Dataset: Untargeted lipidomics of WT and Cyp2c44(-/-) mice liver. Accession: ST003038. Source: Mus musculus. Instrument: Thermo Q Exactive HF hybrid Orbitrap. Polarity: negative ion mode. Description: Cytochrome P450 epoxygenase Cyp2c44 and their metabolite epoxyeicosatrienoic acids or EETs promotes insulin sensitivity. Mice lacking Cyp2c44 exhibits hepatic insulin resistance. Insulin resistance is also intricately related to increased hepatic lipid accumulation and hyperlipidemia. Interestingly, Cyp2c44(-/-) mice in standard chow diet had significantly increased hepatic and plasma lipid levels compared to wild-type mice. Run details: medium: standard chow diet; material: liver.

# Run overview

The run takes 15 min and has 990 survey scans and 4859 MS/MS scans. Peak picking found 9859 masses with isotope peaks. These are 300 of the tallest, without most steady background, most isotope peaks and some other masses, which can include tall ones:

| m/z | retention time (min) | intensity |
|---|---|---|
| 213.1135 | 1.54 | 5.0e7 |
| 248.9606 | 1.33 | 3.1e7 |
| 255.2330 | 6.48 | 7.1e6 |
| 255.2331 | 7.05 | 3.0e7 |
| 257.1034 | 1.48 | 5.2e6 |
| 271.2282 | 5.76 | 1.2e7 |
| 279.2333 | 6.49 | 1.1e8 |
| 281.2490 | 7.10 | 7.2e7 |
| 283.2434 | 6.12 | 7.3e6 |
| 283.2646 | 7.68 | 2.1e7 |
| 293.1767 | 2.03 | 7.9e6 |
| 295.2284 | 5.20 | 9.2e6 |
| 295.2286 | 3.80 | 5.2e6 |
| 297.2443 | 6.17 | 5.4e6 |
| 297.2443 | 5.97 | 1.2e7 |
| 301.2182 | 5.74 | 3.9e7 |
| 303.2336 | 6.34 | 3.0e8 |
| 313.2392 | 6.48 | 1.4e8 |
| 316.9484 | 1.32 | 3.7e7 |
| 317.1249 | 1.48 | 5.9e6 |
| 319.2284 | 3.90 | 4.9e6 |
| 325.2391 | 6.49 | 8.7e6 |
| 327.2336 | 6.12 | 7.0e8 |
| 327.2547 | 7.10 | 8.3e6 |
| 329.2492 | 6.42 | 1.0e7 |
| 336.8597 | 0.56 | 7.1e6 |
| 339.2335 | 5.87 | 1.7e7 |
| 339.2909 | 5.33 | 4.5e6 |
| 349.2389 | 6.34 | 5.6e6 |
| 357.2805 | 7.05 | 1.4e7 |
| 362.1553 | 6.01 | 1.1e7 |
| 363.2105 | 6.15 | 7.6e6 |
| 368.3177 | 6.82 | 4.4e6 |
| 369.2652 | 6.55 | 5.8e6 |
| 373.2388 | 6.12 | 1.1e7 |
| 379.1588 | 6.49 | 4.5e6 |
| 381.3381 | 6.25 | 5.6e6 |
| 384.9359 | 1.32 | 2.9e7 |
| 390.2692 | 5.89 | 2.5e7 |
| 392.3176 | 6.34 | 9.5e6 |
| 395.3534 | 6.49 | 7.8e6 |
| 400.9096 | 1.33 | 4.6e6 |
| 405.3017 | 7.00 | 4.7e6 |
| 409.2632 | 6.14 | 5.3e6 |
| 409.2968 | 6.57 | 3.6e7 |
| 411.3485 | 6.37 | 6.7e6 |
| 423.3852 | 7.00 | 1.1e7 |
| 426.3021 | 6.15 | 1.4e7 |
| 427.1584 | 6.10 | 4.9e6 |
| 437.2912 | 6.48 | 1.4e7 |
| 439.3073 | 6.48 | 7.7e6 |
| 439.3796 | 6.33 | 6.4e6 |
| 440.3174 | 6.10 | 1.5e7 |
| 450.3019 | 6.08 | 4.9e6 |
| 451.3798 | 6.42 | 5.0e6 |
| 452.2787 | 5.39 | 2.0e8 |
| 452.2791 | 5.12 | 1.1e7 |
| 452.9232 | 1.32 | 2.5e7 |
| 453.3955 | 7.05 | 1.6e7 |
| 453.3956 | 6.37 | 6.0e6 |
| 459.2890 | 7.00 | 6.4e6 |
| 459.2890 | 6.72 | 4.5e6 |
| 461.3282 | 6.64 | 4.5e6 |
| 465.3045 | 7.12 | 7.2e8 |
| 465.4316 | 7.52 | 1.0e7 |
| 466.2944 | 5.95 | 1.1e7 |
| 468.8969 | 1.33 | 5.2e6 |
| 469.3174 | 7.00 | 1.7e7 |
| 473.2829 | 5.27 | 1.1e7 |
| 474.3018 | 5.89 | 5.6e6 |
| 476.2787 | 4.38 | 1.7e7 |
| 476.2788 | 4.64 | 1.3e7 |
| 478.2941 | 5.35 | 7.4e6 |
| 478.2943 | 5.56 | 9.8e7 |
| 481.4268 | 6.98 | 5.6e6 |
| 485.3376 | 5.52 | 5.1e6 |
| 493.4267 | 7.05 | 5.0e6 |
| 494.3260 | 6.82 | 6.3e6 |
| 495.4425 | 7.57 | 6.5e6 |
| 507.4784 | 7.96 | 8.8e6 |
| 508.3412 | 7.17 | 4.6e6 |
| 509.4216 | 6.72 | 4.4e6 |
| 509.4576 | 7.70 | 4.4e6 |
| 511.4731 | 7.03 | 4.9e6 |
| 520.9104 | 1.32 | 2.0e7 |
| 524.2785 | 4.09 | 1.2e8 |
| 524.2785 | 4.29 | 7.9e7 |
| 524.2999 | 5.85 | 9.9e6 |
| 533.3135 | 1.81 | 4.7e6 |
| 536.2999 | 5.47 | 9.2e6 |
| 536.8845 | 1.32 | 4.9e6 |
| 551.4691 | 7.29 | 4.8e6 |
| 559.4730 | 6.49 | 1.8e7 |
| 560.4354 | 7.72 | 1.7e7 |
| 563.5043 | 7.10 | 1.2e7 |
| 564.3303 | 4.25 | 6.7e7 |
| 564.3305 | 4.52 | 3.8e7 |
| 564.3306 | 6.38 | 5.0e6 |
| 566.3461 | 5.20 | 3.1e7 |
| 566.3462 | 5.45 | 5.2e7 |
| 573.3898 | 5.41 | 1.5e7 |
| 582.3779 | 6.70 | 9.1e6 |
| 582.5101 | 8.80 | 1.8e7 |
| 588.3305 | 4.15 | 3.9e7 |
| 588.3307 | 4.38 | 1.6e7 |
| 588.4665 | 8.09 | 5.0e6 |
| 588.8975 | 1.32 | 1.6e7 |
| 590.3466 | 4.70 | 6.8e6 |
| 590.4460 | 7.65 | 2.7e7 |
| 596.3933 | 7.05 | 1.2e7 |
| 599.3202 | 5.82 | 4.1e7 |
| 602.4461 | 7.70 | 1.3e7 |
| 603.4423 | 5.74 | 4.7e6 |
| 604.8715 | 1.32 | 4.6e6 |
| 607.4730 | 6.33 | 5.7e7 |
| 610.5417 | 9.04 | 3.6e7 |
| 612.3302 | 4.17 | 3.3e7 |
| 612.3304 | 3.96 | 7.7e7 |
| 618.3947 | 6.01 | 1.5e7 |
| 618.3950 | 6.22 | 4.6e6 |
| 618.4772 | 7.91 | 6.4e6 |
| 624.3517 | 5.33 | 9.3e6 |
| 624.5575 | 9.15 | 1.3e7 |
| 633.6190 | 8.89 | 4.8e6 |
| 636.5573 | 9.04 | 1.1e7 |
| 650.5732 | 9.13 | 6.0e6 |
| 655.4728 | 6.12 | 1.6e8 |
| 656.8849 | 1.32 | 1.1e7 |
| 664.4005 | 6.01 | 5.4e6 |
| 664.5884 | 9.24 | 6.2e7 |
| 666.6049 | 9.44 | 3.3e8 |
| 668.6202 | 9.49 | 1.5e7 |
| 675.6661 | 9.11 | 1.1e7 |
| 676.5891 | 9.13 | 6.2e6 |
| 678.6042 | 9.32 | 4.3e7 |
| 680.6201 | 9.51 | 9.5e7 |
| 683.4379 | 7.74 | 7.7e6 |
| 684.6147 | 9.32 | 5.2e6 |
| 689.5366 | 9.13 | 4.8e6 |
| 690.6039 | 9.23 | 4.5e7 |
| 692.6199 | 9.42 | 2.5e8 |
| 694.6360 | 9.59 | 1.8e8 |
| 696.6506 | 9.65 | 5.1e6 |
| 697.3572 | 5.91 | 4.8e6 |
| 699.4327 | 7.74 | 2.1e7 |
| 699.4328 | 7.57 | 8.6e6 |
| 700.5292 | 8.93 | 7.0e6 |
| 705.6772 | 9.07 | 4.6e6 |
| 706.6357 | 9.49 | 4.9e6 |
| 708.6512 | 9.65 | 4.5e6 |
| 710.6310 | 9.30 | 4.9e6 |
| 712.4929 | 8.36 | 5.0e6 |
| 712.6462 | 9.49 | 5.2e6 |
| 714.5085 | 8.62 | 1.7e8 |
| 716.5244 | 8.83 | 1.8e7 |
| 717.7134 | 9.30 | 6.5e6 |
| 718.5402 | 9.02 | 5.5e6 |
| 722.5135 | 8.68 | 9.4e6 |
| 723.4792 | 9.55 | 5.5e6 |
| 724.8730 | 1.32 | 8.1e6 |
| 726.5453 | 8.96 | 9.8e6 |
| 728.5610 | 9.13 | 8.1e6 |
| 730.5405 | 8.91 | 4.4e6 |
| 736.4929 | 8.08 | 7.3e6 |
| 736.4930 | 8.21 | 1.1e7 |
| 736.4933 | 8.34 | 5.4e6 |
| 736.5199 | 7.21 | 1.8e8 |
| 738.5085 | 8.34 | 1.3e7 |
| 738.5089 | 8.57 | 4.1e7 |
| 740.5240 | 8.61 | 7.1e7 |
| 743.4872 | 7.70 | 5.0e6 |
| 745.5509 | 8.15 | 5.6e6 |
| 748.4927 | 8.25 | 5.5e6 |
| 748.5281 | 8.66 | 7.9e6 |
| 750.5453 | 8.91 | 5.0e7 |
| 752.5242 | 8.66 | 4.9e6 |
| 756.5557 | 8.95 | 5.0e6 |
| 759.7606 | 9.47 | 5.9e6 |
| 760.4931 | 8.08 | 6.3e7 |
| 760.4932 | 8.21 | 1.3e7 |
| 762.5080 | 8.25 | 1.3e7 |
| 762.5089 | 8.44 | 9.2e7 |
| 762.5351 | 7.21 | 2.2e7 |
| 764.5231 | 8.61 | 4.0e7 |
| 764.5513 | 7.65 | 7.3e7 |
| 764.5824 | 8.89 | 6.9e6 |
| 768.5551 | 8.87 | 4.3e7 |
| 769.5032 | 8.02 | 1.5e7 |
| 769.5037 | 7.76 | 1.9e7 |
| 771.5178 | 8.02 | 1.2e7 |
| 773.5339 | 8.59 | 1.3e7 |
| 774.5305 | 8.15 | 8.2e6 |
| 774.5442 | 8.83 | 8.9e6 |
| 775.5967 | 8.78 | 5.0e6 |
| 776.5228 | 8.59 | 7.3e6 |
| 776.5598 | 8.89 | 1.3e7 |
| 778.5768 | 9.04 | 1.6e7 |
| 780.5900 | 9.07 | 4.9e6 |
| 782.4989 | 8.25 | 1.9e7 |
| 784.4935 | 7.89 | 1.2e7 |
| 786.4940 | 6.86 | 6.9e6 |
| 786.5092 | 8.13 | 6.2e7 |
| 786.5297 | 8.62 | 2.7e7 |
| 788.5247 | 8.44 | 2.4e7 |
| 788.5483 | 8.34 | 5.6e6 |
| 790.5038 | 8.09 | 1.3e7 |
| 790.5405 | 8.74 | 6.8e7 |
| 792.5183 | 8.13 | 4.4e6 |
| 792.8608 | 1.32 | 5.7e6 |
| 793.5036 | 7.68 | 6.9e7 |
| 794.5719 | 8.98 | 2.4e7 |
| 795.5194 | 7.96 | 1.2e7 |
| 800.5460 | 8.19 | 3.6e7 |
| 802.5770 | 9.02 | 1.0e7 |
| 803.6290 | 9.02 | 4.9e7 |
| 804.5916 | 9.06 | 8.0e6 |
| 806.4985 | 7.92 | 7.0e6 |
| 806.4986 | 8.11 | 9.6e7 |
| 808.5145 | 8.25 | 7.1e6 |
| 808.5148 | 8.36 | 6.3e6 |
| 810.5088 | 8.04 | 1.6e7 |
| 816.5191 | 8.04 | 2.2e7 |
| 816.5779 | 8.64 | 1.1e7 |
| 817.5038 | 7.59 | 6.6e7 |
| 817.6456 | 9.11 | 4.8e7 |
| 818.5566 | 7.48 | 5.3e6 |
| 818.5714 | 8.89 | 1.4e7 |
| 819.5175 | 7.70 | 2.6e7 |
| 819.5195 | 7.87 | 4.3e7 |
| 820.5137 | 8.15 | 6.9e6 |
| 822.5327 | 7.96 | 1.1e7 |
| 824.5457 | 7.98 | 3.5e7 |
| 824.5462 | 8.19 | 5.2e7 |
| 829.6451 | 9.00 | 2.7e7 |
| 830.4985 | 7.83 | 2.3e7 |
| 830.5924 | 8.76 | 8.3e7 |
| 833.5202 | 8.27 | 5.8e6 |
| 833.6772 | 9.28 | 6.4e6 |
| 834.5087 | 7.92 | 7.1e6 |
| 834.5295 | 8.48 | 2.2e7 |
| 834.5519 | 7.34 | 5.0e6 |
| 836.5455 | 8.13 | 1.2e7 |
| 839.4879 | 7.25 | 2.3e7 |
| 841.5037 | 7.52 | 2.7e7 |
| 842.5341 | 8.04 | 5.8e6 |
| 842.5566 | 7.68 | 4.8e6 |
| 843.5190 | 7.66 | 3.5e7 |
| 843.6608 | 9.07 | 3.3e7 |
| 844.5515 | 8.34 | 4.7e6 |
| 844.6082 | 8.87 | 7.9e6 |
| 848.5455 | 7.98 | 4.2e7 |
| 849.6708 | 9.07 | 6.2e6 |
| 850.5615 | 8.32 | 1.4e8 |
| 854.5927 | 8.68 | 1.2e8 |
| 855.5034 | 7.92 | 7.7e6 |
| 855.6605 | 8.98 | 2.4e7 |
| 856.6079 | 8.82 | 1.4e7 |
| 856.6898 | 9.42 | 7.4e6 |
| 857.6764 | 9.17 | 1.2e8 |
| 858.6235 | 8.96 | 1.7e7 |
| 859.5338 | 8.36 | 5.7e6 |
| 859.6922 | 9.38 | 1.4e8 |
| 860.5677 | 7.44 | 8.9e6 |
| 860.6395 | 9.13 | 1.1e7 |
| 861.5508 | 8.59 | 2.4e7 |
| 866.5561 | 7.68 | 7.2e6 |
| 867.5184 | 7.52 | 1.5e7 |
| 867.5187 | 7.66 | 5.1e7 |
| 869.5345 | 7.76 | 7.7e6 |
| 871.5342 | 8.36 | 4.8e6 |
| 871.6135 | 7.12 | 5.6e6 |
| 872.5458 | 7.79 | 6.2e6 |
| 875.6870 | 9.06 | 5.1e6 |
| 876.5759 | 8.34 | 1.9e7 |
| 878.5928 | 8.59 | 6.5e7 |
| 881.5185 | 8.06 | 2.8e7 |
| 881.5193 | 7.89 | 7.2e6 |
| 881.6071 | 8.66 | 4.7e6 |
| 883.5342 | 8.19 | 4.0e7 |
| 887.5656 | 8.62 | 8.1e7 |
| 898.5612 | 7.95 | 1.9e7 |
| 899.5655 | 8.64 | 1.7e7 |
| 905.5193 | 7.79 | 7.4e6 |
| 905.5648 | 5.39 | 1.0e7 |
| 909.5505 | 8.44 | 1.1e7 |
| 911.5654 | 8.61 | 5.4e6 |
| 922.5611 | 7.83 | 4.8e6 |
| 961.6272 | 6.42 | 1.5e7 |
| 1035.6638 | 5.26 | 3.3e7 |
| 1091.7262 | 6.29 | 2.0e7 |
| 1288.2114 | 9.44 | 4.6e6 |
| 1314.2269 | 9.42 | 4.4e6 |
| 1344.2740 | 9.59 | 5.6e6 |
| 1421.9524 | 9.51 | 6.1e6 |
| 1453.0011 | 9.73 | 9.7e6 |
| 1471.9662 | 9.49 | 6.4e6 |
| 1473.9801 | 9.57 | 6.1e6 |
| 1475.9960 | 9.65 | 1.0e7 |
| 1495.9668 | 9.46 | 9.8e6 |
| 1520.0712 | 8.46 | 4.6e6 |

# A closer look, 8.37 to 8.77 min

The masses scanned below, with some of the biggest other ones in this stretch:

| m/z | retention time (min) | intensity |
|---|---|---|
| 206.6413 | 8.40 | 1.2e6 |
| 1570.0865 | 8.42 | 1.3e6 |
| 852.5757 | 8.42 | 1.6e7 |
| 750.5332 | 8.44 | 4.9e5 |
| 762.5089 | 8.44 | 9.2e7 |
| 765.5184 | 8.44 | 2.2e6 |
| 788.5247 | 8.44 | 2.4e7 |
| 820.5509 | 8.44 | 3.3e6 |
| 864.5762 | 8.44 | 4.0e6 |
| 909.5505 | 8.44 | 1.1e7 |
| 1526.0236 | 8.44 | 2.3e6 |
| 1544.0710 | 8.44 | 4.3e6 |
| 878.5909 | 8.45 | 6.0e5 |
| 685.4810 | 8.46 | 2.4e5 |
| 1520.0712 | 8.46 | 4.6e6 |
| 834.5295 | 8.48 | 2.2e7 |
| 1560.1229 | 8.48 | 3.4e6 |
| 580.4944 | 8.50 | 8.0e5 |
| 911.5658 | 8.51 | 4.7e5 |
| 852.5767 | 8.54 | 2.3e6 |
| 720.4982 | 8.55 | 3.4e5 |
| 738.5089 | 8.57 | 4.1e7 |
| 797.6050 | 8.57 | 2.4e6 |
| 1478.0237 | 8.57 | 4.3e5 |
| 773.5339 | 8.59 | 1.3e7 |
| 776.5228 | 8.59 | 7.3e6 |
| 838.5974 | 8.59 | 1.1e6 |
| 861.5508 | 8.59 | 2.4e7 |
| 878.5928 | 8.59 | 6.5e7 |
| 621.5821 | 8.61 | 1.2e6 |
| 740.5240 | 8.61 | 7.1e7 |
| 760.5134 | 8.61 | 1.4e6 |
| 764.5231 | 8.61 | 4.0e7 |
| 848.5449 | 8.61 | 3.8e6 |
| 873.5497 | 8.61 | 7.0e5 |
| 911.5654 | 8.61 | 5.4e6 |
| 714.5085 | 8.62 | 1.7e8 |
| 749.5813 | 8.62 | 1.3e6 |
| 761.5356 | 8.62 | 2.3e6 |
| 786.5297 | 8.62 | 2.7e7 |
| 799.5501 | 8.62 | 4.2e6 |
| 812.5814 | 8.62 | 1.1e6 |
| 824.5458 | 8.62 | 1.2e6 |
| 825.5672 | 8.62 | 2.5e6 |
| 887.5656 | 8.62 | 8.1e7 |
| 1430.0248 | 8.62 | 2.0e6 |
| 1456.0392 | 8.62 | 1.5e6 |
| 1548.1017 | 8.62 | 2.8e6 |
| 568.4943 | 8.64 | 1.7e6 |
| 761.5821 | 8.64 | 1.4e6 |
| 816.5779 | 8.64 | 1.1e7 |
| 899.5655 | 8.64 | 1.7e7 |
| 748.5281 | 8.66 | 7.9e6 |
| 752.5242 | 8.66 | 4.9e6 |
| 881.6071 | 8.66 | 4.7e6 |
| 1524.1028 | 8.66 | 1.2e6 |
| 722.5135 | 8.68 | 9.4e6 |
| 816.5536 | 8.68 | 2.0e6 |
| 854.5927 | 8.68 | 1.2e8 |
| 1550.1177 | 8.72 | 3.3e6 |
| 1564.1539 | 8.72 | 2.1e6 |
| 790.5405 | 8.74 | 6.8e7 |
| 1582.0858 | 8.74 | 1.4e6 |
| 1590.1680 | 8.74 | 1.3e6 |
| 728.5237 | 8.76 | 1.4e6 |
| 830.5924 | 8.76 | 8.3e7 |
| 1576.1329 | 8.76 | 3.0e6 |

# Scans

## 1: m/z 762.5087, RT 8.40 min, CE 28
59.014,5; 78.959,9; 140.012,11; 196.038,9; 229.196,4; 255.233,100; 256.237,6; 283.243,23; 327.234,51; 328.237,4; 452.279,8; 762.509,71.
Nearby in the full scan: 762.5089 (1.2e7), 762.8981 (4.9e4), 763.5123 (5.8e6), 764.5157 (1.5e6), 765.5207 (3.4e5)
phosphatidylethanolamine; PE 16:0_22:6; C43H74NO8P; [M-H]-.
Fragment ions:
762.509 precursor
452.279 C21H43NO7P-
327.234 C22H31O2-
283.243 C21H31-
255.233 C16H31O2-
196.038 C5H11NO5P-
140.012 C2H7NO4P-
78.959 O3P-
59.014 C2H3O2-

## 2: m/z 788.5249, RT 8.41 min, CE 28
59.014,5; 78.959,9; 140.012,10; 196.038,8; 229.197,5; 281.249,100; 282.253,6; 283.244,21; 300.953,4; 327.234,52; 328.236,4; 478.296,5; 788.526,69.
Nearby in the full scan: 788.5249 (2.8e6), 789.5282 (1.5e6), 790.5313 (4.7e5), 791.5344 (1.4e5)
Lipid: PE 18:1_22:6 (C45H76NO8P, [M-H]-).
Fragment ions:
788.526 precursor
327.234 C22H31O2-
283.244 C21H31-
281.249 C18H33O2-
229.197 C17H25-
196.038 C5H11NO5P-
140.012 C2H7NO4P-
78.959 O3P-
59.014 C2H3O2-

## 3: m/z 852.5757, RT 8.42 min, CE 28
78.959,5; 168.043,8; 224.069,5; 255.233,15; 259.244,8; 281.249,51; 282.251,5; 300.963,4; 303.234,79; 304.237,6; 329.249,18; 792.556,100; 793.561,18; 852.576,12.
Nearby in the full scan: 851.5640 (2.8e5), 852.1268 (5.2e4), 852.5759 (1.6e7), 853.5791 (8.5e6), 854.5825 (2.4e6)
Lipid: PC 18:1_20:4 (C46H82NO8P, [M+HCOO]-).
Fragment ions:
852.576 precursor
792.556 C45H79NO8P- (loss of C2H4O2)
329.249 C22H33O2-
303.234 C20H31O2-
281.249 C18H33O2-
259.244 C19H31-
255.233 C16H31O2-
224.069 C7H15NO5P-
168.043 C4H11NO4P-
78.959 O3P-

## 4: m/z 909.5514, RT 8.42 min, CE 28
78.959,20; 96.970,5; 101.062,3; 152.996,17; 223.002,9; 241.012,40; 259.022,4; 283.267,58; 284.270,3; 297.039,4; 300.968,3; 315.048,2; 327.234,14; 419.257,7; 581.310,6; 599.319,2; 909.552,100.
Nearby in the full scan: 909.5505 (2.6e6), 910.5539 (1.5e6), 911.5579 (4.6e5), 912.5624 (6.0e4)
The fragments point to phosphatidylinositol: PI 18:0_22:6, C49H83O13P, [M-H]-.
Fragment ions:
909.552 precursor
599.319 C27H52O12P-
581.310 C27H50O11P-
419.257 C21H40O6P-
327.234 C22H31O2-
297.039 C9H14O9P-
259.022 C6H12O9P-
241.012 C6H10O8P-
223.002 C6H8O7P-
152.996 C3H6O5P-
101.062 C5H9O2-
96.970 H2O4P-
78.959 O3P-

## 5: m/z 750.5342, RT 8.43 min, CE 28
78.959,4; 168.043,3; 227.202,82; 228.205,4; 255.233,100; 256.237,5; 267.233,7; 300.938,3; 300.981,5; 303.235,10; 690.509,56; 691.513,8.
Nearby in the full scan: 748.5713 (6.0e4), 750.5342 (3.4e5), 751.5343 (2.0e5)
Likely formula C38H76NO8P ([M+HCOO]-, ion C39H77NO10P-). Confidence 0.96.
Fragment ions:
690.509 C37H73NO8P- (loss of C2H4O2)
267.233 C17H31O2-
255.233 C16H31O2-
227.202 C14H27O2-
78.959 O3P-

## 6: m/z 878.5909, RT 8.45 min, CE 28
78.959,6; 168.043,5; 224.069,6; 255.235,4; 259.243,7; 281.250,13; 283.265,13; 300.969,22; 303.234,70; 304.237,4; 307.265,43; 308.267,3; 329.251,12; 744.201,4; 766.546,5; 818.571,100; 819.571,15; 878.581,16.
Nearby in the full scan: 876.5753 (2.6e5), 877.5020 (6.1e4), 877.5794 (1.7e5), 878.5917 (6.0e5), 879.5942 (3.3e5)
Lipid: PC 20:2_20:4 (C48H84NO8P, [M+HCOO]-). Chain lengths come from the fragments; sn-positions and double-bond positions are open.
Fragment ions:
818.571 C47H81NO8P- (loss of C2H4O2)
307.265 C20H35O2-
303.234 C20H31O2-
283.265 C18H35O2-
281.250 C18H33O2-
259.243 C19H31-
224.069 C7H15NO5P-
168.043 C4H11NO4P-
78.959 O3P-

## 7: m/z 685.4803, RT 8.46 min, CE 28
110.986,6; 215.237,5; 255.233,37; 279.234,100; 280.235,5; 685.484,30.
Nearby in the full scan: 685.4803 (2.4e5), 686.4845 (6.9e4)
Likely formula C38H71O8P ([M-H]-, ion C38H70O8P-). Confidence 0.99. Class: Glycerophospholipids.
Structure candidates for C38H71O8P [M-H]-, most likely first:
CCCCCC=CCC=CCCCCCCCC(=O)OCC(COP(=O)(O)OC)OC(=O)CCCCCCCCCCCCCCC (in silico), p=13%
CCCCCCC=CCCCCCCCC(=O)OCC(COP(=O)(O)OC)OC(=O)CCCCCCCC=CCCCCCCCC, p=11%
CCCCCCCC=CCCCCCCCC(=O)OCC(COP(=O)(O)OC)OC(=O)CCCCCCCC=CCCCCCCC, p=4%
none of these, p=72%
Fragment ions:
685.484 precursor
279.234 C18H31O2-
255.233 C16H31O2-
215.237 C14H31O-
110.986 CH4O4P-

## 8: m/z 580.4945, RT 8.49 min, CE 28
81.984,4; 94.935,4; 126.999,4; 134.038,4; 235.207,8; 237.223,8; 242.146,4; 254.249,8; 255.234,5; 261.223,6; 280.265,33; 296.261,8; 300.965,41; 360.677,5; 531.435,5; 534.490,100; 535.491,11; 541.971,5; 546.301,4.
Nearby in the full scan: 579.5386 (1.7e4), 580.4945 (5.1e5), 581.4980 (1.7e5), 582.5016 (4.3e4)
Composition C35H66NO5-; not identified further. Confidence 1.00. Class: Fatty Acyls.
Fragment ions:
534.490 C34H64NO3- (loss of CH2O2)
296.261 C18H34NO2-
280.265 C18H34NO-
261.223 C18H29O-
255.234 C16H31O2-
254.249 C16H32NO-
237.223 C16H29O-
235.207 C16H27O-

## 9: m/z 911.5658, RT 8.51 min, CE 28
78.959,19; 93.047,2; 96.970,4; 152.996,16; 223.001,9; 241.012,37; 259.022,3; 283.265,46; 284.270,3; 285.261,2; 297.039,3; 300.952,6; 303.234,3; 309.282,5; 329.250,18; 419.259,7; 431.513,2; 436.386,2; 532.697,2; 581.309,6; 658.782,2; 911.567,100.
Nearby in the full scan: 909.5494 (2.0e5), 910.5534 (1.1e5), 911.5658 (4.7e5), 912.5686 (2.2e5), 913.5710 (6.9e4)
Fragments are those of a phosphatidylinositol. Mass fits PI 18:0_22:5, C49H85O13P, as [M-H]-.
Fragment ions:
911.567 precursor
581.309 C27H50O11P-
329.250 C22H33O2-
309.282 C20H37O2-
303.234 C20H31O2-
297.039 C9H14O9P-
283.265 C18H35O2-
241.012 C6H10O8P-
223.001 C6H8O7P-
152.996 C3H6O5P-
96.970 H2O4P-
78.959 O3P-

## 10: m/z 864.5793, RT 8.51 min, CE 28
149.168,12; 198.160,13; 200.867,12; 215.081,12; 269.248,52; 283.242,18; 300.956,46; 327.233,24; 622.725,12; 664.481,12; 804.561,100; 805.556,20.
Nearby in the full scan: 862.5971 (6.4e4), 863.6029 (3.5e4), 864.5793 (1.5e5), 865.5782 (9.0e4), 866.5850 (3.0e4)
Lipid: PC 17:0_22:6 (C47H82NO8P, [M+HCOO]-). Double-bond positions are not determined.
Fragment ions:
327.233 C22H31O2-
215.081 C9H13NO5-•

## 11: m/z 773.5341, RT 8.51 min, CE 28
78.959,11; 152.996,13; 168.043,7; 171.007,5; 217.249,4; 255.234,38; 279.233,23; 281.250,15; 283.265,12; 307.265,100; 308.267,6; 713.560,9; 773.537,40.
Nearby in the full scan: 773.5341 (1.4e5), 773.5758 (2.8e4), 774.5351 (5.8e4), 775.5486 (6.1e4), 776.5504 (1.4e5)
[M-H]- of PG 36:2, C42H79O10P (rule-based lipid annotation).
Fragment ions:
773.537 precursor
307.265 C20H35O2-
283.265 C18H35O2-
281.250 C18H33O2-
279.233 C18H31O2-
255.234 C16H31O2-
171.007 C3H8O6P-
152.996 C3H6O5P-
78.959 O3P-

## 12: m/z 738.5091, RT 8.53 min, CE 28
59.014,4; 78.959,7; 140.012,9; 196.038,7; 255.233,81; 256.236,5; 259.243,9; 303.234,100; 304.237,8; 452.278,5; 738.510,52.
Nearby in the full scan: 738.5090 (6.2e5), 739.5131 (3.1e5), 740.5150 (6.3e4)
[M-H]- of PE 16:0_20:4, C41H74NO8P (rule-based lipid annotation).
Fragment ions:
738.510 precursor
452.278 C21H43NO7P-
303.234 C20H31O2-
259.243 C19H31-
255.233 C16H31O2-
196.038 C5H11NO5P-
140.012 C2H7NO4P-
78.959 O3P-
59.014 C2H3O2-

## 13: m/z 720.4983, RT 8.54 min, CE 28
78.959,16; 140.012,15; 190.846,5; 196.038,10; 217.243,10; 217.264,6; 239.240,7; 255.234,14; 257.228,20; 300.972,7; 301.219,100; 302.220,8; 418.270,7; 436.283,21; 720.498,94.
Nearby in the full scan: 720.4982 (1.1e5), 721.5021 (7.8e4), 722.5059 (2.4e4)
Tentatively the lipid PE O-36:6 (C41H72NO7P, [M-H]-). Confidence 0.50.
Fragment ions:
720.498 precursor
436.283 C21H43NO6P-
301.219 C20H29O2-
257.228 C19H29-
255.234 C16H31O2-
196.038 C5H11NO5P-
140.012 C2H7NO4P-
78.959 O3P-

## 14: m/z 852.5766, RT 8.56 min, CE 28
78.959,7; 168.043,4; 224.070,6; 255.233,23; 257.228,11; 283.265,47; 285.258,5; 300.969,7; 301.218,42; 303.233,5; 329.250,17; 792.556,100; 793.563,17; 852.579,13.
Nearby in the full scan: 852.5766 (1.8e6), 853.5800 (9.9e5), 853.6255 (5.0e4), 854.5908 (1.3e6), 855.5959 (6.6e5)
PC 38:5, C46H82NO8P, [M+HCOO]-; phosphatidylcholine by its class-specific fragments.
Fragment ions:
852.579 precursor
793.563 C45H80NO8P-•
792.556 C45H79NO8P- (loss of C2H4O2)
329.250 C22H33O2-
303.233 C20H31O2-
301.218 C20H29O2-
285.258 C21H33-
283.265 C18H35O2-
257.228 C19H29-
255.233 C16H31O2-
224.070 C7H15NO5P-
168.043 C4H11NO4P-
78.959 O3P-

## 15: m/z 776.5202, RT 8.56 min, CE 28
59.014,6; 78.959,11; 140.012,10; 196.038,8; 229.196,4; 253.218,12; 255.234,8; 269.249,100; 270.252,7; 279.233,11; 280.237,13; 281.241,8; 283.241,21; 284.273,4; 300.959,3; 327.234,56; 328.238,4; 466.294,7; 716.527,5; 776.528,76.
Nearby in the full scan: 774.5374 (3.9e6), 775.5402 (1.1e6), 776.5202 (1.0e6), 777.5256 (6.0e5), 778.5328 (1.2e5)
Likely formula C44H76NO8P ([M-H]-, ion C44H75NO8P-). Confidence 0.96.
Fragment ions:
776.528 precursor
466.294 C22H45NO7P-
327.234 C22H31O2-
279.233 C18H31O2-
269.249 C17H33O2-
255.234 C16H31O2-
253.218 C16H29O2-
229.196 C17H25-
196.038 C5H11NO5P-
140.012 C2H7NO4P-
78.959 O3P-
59.014 C2H3O2-

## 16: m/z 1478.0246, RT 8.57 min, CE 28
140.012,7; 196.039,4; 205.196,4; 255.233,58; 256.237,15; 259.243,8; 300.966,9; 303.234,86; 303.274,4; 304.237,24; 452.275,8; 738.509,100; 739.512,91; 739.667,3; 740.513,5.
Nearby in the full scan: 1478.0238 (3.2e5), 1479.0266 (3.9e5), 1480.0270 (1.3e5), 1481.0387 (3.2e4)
Elutes with scan 12, and the two masses fit one molecule, C41H74NO8P, as [M-H]- there and [2M-H]- here. That would make the ion C82H147N2O16P2-.

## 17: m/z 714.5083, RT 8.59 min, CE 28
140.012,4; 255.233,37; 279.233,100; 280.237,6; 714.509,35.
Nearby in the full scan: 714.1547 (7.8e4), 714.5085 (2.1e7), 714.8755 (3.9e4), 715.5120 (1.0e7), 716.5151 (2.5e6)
Level 3: PE 16:0_18:2 | C39H74NO8P | [M-H]-. Double-bond positions are not determined.
Fragment ions:
714.509 precursor
279.233 C18H31O2-
255.233 C16H31O2-

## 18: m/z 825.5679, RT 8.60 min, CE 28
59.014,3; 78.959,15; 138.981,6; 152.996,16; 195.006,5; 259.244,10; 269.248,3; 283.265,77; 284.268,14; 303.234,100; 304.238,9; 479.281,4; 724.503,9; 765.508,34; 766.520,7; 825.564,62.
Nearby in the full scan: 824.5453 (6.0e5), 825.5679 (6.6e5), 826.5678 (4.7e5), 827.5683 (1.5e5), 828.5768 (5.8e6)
Best ion formula, uncertain: C46H82O10P-. Confidence 0.50.
Fragment ions:
825.564 precursor
765.508 C43H74O9P- (loss of C3H8O)
303.234 C20H31O2-
283.265 C18H35O2-
259.244 C19H31-
195.006 C5H8O6P-
152.996 C3H6O5P-
138.981 C2H4O5P-
78.959 O3P-

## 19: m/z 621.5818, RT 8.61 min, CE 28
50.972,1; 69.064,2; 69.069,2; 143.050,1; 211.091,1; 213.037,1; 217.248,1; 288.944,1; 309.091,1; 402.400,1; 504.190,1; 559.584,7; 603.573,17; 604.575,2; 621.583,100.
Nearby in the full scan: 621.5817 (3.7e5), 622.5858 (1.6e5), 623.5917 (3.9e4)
Neutral losses: H2O to 603.573. Ranked ion formulas (unconfirmed): C40H77O4-, score 0.90. If right, neutral C40H78O4, [M-H]-. Under C40H77O4-: fragments: 603.573 C40H75O3-, 559.584 C39H75O-.

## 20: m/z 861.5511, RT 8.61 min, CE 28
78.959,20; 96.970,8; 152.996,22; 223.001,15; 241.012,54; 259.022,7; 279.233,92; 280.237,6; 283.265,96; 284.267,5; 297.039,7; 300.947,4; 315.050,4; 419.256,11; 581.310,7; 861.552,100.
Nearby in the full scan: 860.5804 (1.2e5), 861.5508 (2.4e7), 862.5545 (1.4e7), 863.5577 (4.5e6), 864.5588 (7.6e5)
Fragments are those of a phosphatidylinositol. Mass fits PI 18:0_18:2, C45H83O13P, as [M-H]-.
Fragment ions:
861.552 precursor
581.310 C27H50O11P-
419.256 C21H40O6P-
297.039 C9H14O9P-
283.265 C18H35O2-
279.233 C18H31O2-
259.022 C6H12O9P-
241.012 C6H10O8P-
223.001 C6H8O7P-
152.996 C3H6O5P-
96.970 H2O4P-
78.959 O3P-

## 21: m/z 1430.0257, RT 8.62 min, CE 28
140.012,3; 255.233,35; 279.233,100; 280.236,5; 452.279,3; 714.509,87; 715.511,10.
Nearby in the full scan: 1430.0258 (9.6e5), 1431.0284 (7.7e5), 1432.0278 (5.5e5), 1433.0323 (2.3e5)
Appears at about the same time as scan 17, and together they fit one molecule, C39H74NO8P, as [M-H]- there and [2M-H]- here. The ion is then C78H147N2O16P2-.
Fragment ions:
279.233 C18H31O2-
255.233 C16H31O2-

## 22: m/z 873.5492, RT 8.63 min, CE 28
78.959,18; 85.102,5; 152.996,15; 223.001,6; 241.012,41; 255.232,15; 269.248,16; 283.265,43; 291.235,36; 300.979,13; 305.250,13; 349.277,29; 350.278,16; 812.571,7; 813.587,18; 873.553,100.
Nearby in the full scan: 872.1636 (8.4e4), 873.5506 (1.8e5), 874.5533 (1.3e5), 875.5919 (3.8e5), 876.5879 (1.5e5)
phosphatidylinositol; PI 37:3; C46H83O13P; [M-H]-.
Fragment ions:
873.553 precursor
349.277 C22H37O3-
305.250 C20H33O2-
283.265 C18H35O2-
255.232 C16H31O2-
241.012 C6H10O8P-
223.001 C6H8O7P-
152.996 C3H6O5P-
85.102 C6H13-
78.959 O3P-

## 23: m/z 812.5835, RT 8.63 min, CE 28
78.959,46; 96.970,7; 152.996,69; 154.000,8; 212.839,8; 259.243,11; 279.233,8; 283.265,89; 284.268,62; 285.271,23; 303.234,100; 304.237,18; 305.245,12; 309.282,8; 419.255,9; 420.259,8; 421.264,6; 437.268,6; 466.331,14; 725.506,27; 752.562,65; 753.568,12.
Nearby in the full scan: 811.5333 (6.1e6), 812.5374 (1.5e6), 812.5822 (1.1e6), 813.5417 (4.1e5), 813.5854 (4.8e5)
Likely formula C44H82NO7P ([M+HCOO]-, ion C45H83NO9P-). Confidence 0.89. Class: Glycerophospholipids. This scan alone may not settle the call. The spectrum may be mixed.
Fragment ions:
752.562 C43H79NO7P- (loss of C2H4O2)
466.331 C23H49NO6P-
437.268 C21H42O7P-
303.234 C20H31O2-
283.265 C18H35O2-
279.233 C18H31O2-
259.243 C19H31-
152.996 C3H6O5P-
96.970 H2O4P-
78.959 O3P-

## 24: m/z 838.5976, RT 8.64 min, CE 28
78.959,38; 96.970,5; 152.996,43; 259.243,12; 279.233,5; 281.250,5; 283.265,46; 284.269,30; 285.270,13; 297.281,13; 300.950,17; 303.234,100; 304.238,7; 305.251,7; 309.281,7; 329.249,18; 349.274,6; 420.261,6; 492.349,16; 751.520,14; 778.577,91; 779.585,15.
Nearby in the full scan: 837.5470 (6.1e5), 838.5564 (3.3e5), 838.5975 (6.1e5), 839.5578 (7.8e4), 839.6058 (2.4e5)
Likely formula C46H84NO7P ([M+HCOO]-, ion C47H85NO9P-). Confidence 0.88. Class: Glycerophospholipids. This scan alone may not settle the call.
Fragment ions:
779.585 C45H82NO7P-•
778.577 C45H81NO7P- (loss of C2H4O2)
751.520 C42H74NO8P-•
492.349 C25H51NO6P-
349.274 C22H37O3-
329.249 C22H33O2-
309.281 C20H37O2-
303.234 C20H31O2-
297.281 C19H37O2-
283.265 C18H35O2-
281.250 C18H33O2-
279.233 C18H31O2-
259.243 C19H31-
152.996 C3H6O5P-
96.970 H2O4P-
78.959 O3P-

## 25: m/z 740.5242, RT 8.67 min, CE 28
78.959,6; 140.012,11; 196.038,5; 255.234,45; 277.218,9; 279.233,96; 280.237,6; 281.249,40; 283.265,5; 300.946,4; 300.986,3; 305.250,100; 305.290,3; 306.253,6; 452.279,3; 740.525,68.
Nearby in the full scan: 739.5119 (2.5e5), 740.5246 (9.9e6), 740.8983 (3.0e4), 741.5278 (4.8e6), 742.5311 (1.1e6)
PE 36:3, C41H76NO8P, [M-H]-; phosphatidylethanolamine by its class-specific fragments.
Fragment ions:
740.525 precursor
305.250 C20H33O2-
283.265 C18H35O2-
281.249 C18H33O2-
279.233 C18H31O2-
277.218 C18H29O2-
255.234 C16H31O2-
196.038 C5H11NO5P-
140.012 C2H7NO4P-
78.959 O3P-

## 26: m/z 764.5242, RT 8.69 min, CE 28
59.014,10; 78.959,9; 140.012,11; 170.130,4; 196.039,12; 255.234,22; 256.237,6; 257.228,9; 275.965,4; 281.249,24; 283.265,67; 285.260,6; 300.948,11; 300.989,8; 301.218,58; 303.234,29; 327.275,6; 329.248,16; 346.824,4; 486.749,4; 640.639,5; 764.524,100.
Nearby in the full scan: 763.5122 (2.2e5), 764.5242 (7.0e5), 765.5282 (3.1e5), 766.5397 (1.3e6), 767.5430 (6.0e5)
phosphatidylethanolamine; PE 38:5; C43H76NO8P; [M-H]-.
Fragment ions:
764.524 precursor
329.248 C22H33O2-
303.234 C20H31O2-
301.218 C20H29O2-
285.260 C21H33-
283.265 C18H35O2-
281.249 C18H33O2-
257.228 C19H29-
255.234 C16H31O2-
196.039 C5H11NO5P-
140.012 C2H7NO4P-
78.959 O3P-
59.014 C2H3O2-

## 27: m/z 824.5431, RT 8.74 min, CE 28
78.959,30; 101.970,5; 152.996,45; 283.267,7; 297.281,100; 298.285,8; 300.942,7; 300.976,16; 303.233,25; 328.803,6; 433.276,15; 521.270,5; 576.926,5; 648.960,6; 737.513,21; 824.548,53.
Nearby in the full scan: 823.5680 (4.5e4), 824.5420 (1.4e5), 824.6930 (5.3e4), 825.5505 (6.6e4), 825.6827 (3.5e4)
Fragments are those of a phosphatidylserine. Mass fits PS 19:0_20:4, C45H80NO10P, as [M-H]-.
Fragment ions:
824.548 precursor
737.513 C42H74O8P- (loss of C3H5NO2)
521.270 C28H42O7P-
433.276 C29H37O3-
303.233 C20H31O2-
300.976 C10H6O9P-
297.281 C19H37O2-
152.996 C3H6O5P-
78.959 O3P-

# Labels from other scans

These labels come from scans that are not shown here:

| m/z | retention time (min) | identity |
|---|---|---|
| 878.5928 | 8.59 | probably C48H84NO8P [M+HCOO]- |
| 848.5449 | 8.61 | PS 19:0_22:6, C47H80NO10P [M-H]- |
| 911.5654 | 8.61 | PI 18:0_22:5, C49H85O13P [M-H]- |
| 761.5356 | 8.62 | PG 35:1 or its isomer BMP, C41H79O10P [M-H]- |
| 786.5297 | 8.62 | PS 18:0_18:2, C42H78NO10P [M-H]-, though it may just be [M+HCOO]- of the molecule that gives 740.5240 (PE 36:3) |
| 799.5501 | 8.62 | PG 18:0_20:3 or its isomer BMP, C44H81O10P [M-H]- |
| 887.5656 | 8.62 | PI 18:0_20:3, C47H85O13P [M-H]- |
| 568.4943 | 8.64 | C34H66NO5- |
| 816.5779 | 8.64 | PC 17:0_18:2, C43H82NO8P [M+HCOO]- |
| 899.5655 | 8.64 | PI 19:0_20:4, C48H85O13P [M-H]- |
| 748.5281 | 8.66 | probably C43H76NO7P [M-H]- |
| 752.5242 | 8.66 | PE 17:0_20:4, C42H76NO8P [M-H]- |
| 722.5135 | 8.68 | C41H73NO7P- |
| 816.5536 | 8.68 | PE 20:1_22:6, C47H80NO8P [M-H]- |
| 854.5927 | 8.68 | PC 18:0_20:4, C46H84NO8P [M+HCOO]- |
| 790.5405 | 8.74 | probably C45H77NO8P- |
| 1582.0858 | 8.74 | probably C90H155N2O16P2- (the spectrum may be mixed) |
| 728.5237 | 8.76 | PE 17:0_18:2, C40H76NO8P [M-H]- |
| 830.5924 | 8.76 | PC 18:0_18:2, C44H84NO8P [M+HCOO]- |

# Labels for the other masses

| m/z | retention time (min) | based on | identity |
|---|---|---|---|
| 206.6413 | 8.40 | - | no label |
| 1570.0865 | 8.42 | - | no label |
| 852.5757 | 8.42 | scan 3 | PC 18:1_20:4, C46H82NO8P [M+HCOO]- |
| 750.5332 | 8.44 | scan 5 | probably C38H76NO8P [M+HCOO]- |
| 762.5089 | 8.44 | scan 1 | PE 16:0_22:6, C43H74NO8P [M-H]- |
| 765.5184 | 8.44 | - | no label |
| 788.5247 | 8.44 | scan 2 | PE 18:1_22:6, C45H76NO8P [M-H]- |
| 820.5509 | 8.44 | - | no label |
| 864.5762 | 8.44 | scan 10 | PC 17:0_22:6, C47H82NO8P [M+HCOO]- |
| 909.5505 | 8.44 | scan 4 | PI 18:0_22:6, C49H83O13P [M-H]- |
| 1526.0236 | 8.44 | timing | probably [2M-H]- of the molecule that gives 762.5089 (PE 16:0_22:6) |
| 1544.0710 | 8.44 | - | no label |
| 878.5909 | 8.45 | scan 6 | PC 20:2_20:4, C48H84NO8P [M+HCOO]- |
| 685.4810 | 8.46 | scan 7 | probably C38H71O8P [M-H]- |
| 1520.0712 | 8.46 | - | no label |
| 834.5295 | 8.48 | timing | probably [M+HCOO]- of the molecule that gives 788.5247 (PE 18:1_22:6) |
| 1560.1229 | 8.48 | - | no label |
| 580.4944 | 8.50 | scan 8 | C35H66NO5- |
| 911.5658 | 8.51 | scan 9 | PI 18:0_22:5, C49H85O13P [M-H]- |
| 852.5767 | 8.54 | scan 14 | PC 38:5, C46H82NO8P [M+HCOO]- |
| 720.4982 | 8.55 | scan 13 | tentatively PE O-36:6, C41H72NO7P [M-H]- |
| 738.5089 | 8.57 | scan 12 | PE 16:0_20:4, C41H74NO8P [M-H]- |
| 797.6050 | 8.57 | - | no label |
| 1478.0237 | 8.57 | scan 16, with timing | probably [2M-H]- of the molecule that gives 738.5089 (PE 16:0_20:4) |
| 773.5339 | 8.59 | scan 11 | PG 36:2 or its isomer BMP, C42H79O10P [M-H]- |
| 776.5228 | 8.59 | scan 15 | probably C44H76NO8P [M-H]- |
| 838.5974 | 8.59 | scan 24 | probably C46H84NO7P [M+HCOO]- |
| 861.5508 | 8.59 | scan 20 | PI 18:0_18:2, C45H83O13P [M-H]- |
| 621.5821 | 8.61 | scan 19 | no label |
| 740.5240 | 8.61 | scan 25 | PE 36:3, C41H76NO8P [M-H]- |
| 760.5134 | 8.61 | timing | probably [M+HCOO]- of the molecule that gives 714.5085 (PE 16:0_18:2) |
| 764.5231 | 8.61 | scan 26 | PE 38:5, C43H76NO8P [M-H]- |
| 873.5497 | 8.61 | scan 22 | PI 37:3, C46H83O13P [M-H]- |
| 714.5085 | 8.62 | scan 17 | PE 16:0_18:2, C39H74NO8P [M-H]- |
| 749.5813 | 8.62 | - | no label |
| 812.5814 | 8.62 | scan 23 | probably C44H82NO7P [M+HCOO]- (the spectrum may be mixed) |
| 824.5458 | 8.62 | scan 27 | PS 19:0_20:4, C45H80NO10P [M-H]- |
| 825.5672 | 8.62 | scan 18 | tentatively C46H82O10P- |
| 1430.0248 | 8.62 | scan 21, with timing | probably [2M-H]- of the molecule that gives 714.5085 (PE 16:0_18:2) |
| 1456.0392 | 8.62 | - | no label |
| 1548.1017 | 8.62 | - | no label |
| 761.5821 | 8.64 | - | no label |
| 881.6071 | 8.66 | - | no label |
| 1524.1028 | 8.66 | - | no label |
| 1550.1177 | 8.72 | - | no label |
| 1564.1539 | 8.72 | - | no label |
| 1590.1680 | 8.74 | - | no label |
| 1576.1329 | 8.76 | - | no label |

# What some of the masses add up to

- At 8.44 min, 2 masses probably come from one molecule, PE 16:0_22:6 (C43H74NO8P): 762.5089 [M-H]- and 1526.0236 [2M-H]-.
- At 8.44 min, 2 masses probably come from one molecule, PE 18:1_22:6 (C45H76NO8P): 788.5247 [M-H]- and 834.5295 [M+HCOO]-.
- At 8.57 min, 2 masses probably come from one molecule, PE 16:0_20:4 (C41H74NO8P): 738.5089 [M-H]- and 1478.0237 [2M-H]-.
- At 8.62 min, 3 masses probably come from one molecule, PE 16:0_18:2 (C39H74NO8P): 714.5085 [M-H]-, 760.5134 [M+HCOO]- and 1430.0248 [2M-H]-.